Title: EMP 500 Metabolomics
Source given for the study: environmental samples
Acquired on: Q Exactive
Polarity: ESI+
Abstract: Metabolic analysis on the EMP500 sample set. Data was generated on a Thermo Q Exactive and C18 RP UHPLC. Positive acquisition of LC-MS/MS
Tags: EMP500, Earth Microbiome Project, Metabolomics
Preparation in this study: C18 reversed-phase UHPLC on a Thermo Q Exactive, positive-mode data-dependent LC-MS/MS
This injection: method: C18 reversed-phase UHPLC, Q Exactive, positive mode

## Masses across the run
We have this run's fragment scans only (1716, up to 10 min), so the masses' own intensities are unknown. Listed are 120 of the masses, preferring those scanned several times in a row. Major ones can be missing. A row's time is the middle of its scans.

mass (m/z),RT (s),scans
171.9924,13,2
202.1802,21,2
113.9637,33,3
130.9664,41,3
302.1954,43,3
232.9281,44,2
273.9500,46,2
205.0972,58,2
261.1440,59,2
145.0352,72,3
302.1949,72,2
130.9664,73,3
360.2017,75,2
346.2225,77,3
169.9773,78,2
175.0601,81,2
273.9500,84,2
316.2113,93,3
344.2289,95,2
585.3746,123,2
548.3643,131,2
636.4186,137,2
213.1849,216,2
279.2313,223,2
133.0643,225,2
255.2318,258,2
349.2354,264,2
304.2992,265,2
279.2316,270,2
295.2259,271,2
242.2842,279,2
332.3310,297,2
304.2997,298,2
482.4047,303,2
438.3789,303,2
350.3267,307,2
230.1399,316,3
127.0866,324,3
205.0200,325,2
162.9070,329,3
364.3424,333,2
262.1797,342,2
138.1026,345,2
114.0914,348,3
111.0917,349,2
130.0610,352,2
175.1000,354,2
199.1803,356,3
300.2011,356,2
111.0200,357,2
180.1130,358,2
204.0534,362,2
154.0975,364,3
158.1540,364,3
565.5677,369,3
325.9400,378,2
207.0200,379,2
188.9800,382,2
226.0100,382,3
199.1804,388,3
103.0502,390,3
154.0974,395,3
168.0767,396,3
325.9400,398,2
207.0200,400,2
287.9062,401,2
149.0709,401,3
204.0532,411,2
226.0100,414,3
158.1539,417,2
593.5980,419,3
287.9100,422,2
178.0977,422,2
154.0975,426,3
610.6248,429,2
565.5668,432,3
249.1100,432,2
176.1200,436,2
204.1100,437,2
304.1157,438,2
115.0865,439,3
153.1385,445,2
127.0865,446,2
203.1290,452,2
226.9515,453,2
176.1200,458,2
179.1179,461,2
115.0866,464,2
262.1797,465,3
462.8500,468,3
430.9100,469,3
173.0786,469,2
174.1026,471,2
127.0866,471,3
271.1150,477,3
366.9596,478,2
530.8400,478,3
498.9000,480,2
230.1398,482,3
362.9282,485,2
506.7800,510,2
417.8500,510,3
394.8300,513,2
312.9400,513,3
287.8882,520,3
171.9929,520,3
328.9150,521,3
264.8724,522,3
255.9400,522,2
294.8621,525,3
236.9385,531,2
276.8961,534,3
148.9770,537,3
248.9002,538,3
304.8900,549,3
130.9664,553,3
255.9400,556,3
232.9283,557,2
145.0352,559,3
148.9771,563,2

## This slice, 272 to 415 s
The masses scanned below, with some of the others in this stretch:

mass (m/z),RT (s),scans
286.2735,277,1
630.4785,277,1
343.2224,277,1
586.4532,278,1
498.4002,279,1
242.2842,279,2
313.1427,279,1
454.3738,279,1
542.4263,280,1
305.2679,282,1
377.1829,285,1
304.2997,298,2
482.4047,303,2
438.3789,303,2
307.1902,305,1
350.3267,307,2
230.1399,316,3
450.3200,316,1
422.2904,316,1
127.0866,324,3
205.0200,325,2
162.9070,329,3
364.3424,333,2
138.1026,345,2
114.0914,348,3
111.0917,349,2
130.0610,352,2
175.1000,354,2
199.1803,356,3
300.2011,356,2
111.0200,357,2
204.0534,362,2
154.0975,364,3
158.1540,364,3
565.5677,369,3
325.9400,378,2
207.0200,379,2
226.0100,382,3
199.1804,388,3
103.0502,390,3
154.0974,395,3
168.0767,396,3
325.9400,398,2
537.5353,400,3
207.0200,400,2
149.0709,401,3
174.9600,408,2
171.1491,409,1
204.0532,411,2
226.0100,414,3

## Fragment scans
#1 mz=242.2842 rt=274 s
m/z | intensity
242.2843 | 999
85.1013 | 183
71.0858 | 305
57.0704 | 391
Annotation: Assigned product ions: 85.1013 C6H13+, 71.0858 C5H11+, 57.0704 C4H9+. Composition C16H36N+; not identified further. Confidence 1.00. Likely class: Organonitrogen compounds.

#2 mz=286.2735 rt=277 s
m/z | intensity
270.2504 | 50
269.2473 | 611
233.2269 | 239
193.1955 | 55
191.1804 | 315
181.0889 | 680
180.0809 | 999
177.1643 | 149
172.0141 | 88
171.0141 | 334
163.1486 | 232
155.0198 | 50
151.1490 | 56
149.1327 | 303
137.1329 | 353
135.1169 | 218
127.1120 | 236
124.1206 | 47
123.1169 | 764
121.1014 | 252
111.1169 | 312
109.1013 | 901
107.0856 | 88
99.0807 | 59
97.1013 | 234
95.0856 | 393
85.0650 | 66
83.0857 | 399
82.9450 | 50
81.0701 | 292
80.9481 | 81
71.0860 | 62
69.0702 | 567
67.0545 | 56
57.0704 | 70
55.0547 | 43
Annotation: Mass differences fit NH3 to 269.2473. Assigned product ions: 269.2473 C17H33O2+, 123.1169 C9H15+, 109.1013 C8H13+. C17H36NO2+; most likely C17H32O2 as [M+NH4]+. No structure assigned. Confidence 0.82.

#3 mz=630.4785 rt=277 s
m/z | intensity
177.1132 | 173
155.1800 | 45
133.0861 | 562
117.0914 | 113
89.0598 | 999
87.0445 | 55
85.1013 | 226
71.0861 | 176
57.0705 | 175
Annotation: Peaks explained: 133.0861 C6H13O3+, 89.0598 C4H9O2+, 85.1013 C6H13+, 71.0861 C5H11+. Tentatively CCCCCCCCCCCOCCOCCOCCOCCOCCOCCOCCOCCOCCOCCO or a related isomer (C31H64O11, [M+NH4]+). Confidence 0.60. Likely class: Organooxygen compounds.

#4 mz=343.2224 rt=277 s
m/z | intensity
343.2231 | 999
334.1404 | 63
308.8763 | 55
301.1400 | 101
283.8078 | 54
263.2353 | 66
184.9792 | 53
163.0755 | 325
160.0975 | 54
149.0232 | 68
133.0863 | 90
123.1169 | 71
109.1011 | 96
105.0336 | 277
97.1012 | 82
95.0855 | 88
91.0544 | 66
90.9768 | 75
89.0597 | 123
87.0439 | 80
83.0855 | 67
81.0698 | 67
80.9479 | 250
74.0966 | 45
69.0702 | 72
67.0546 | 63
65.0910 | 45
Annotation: Best ion formula, uncertain: C20H32NaO3+. A better scan would help confirm this. Confidence 0.70.

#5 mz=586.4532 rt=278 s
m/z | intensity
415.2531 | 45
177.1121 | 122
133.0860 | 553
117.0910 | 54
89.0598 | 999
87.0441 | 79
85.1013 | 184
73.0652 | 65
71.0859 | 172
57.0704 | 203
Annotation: Fragments: 133.0860 C6H13O3+, 89.0598 C4H9O2+, 85.1013 C6H13+, 57.0704 C4H9+. Tentatively CCCCCCCCCCCOCCOCCOCCOCCOCCOCCOCCOCCOCCO or a related isomer (C29H60O10, [M+NH4]+). Confidence 0.62. Likely class: Organooxygen compounds.

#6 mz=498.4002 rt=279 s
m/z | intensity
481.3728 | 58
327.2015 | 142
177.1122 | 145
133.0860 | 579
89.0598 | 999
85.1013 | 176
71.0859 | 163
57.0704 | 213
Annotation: Tentatively CCCCCCCCCCCOCCOCCOCCOCCOCCOCCOCCO or a related isomer (C25H52O8, [M+NH4]+). Confidence 0.55. Likely class: Organooxygen compounds.

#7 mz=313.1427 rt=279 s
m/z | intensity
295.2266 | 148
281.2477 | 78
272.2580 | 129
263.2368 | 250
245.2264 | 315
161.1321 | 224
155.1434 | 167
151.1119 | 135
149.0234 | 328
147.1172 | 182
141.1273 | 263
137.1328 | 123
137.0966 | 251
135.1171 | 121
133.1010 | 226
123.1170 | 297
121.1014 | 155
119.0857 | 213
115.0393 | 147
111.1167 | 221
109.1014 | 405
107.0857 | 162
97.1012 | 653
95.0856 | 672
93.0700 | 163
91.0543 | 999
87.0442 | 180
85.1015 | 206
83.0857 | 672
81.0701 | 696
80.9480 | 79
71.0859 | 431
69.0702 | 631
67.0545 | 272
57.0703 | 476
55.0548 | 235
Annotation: Assigned product ions: 97.1012 C7H13+, 95.0856 C7H11+, 91.0543 C7H7+, 83.0857 C6H11+, 81.0701 C6H9+, 69.0702 C5H9+. Tentatively Benzyl butyl phthalate, CCCCOC(=O)c1ccccc1C(=O)OCc1ccccc1 or a related isomer (C19H20O4, [M+H]+). Confidence 0.68.
Ranked candidates for C19H20O4 [M+H]+: 27% Benzyl butyl phthalate, CCCCOC(=O)c1ccccc1C(=O)OCc1ccccc1 | 73% something else

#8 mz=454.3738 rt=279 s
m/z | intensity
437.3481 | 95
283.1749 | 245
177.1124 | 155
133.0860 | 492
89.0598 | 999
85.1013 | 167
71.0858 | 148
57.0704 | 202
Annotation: Assigned product ions: 283.1749 C12H27O7+, 133.0860 C6H13O3+, 89.0598 C4H9O2+, 57.0704 C4H9+. Tentatively CCCCCCCCCCCOCCOCCOCCOCCOCCOCCO or a related isomer (C23H48O7, [M+NH4]+). Confidence 0.67. Likely class: Organooxygen compounds.

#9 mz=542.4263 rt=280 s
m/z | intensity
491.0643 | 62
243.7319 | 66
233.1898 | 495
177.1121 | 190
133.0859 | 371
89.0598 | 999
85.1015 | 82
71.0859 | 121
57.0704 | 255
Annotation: Assigned product ions: 233.1898 C16H25O+, 133.0859 C6H13O3+, 89.0598 C4H9O2+, 57.0704 C4H9+. Tentatively CCCCCCCCCCCOCCOCCOCCOCCOCCOCCOCCOCCO or a related isomer (C27H56O9, [M+NH4]+). Confidence 0.57.

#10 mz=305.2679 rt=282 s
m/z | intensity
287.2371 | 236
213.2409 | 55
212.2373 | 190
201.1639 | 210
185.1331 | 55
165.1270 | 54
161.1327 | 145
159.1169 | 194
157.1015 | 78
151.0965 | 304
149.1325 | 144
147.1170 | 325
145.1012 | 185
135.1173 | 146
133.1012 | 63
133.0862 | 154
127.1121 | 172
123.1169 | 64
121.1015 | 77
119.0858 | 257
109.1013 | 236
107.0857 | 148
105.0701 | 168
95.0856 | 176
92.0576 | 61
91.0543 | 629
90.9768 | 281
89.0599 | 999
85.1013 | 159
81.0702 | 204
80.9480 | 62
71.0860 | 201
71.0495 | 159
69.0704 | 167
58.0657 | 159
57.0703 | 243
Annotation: Tentatively 2-[2-(2-undecoxyethoxy)ethoxy]ethanol, CCCCCCCCCCCOCCOCCOCCO or a related isomer (C17H36O4, [M+H]+). Confidence 0.59. Likely class: Organooxygen compounds. A better scan would help confirm this.

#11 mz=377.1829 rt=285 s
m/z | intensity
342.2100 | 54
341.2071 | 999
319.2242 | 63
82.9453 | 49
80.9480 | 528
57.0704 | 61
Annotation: Mass differences fit HCl to 341.2071. Fragments: 341.2071 C20H34ClS+, 57.0704 C4H9+. Best ion formula, uncertain: C20H35Cl2S+. Confidence 0.79.

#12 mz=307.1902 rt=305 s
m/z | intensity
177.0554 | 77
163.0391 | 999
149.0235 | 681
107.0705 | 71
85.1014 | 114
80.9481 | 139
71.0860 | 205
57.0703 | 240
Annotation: Peaks explained: 163.0391 C9H7O3+, 149.0235 C8H5O3+, 57.0703 C4H9+. Tentatively 2-O-(3-methylbutyl) 1-O-pentyl benzene-1,2-dicarboxylate, CCCCCOC(=O)c1ccccc1C(=O)OCCC(C)C or a related isomer (C18H26O4, [M+H]+). Confidence 0.51.

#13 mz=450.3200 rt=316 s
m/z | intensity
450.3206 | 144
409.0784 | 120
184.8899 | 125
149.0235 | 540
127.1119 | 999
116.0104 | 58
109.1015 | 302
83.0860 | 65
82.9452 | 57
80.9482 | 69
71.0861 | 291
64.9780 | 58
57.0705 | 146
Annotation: Fragments: 149.0235 C8H5O3+, 127.1119 C8H15O+. Best ion formula, uncertain: C26H44NO5+. Confidence 0.82. Likely class: Benzene and substituted derivatives.

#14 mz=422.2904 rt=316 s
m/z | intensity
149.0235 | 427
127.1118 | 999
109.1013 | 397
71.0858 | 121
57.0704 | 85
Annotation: Fragment formulas: 149.0235 C8H5O3+, 127.1118 C8H15O+, 109.1013 C8H13+. Best ion formula, uncertain: C24H40NO5+. Confidence 0.86.

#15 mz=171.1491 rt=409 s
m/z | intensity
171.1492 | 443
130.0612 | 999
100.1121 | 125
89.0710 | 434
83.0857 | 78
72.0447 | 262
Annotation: Peaks explained: 89.0710 C3H9N2O+, 72.0447 C3H6NO+. C9H19N2O+; most likely C9H18N2O as [M+H]+. No structure assigned.

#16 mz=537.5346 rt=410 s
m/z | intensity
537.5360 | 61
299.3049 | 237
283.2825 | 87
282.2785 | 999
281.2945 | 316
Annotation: Fragment formulas: 299.3049 C18H39N2O+, 282.2785 C18H36NO+, 281.2945 C18H37N2+. Tentatively N-[2-(hexadecanoylamino)ethyl]hexadecanamide, CCCCCCCCCCCCCCCC(=O)NCCNC(=O)CCCCCCCCCCCCCCC or a related isomer (C34H68N2O2, [M+H]+). Confidence 0.68. Likely class: Fatty Acyls.

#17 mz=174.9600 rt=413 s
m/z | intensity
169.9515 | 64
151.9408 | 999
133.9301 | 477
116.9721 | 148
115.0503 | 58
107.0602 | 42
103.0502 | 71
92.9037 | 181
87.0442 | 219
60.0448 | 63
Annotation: Reads as inorganic or metal-containing ion. Confidence 0.80.

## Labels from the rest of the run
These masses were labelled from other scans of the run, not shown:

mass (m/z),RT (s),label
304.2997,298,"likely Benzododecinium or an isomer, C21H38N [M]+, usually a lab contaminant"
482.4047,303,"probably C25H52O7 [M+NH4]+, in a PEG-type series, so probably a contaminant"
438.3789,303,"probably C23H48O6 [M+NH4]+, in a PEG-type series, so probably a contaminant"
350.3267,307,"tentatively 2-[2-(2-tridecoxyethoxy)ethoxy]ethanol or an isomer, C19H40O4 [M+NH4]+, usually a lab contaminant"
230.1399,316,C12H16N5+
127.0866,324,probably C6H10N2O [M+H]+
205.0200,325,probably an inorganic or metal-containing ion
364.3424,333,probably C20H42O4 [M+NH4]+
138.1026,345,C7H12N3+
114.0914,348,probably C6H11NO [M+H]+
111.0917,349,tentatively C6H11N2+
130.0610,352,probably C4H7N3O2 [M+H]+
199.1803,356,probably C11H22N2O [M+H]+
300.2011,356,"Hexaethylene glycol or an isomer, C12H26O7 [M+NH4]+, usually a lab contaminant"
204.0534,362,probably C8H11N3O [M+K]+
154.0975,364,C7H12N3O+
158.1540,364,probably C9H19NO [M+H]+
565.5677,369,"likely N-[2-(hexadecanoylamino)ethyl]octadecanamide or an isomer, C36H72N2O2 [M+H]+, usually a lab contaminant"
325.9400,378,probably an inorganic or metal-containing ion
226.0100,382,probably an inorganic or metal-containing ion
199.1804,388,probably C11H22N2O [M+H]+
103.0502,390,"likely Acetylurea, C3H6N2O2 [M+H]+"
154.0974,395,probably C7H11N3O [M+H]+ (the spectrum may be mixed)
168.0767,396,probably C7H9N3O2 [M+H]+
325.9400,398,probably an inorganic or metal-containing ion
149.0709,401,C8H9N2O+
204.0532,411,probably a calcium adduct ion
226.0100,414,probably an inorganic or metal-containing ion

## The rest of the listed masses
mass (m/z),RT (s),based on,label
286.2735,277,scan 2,probably C17H32O2 [M+NH4]+
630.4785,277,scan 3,"tentatively CCCCCCCCCCCOCCOCCOCCOCCOCCOCCOCCOCCOCCOCCO or an isomer, C31H64O11 [M+NH4]+, usually a lab contaminant"
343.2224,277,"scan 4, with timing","tentatively C20H32NaO3+, though it may just be [M+K]+ of the molecule that gives 305.2679 (tentatively 2-[2-(2-undecoxyethoxy)ethoxy]ethanol or an isomer), usually a lab contaminant"
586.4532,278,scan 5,"tentatively CCCCCCCCCCCOCCOCCOCCOCCOCCOCCOCCOCCOCCO or an isomer, C29H60O10 [M+NH4]+, usually a lab contaminant"
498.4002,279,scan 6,"tentatively CCCCCCCCCCCOCCOCCOCCOCCOCCOCCOCCO or an isomer, C25H52O8 [M+NH4]+, usually a lab contaminant"
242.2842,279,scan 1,C16H36N+
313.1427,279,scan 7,"tentatively Benzyl butyl phthalate or an isomer, C19H20O4 [M+H]+, usually a lab contaminant"
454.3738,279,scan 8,"tentatively CCCCCCCCCCCOCCOCCOCCOCCOCCOCCO or an isomer, C23H48O7 [M+NH4]+, usually a lab contaminant"
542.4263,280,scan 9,"tentatively CCCCCCCCCCCOCCOCCOCCOCCOCCOCCOCCOCCO or an isomer, C27H56O9 [M+NH4]+, usually a lab contaminant"
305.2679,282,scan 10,"tentatively 2-[2-(2-undecoxyethoxy)ethoxy]ethanol or an isomer, C17H36O4 [M+H]+, usually a lab contaminant"
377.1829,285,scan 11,tentatively C20H35Cl2S+
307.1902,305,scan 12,"tentatively 2-O-(3-methylbutyl) 1-O-pentyl benzene-1,2-dicarboxylate or an isomer, C18H26O4 [M+H]+, usually a lab contaminant"
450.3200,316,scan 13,tentatively C26H44NO5+
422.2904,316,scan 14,tentatively C24H40NO5+
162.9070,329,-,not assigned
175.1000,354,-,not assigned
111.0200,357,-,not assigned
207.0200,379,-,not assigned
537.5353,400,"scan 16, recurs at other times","tentatively N-[2-(hexadecanoylamino)ethyl]hexadecanamide or an isomer, C34H68N2O2 [M+H]+, usually a lab contaminant (perhaps background, or a peak's tail)"
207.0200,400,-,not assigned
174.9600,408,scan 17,probably an inorganic or metal-containing ion
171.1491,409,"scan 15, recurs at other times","probably C9H18N2O [M+H]+ (perhaps background, or a peak's tail)"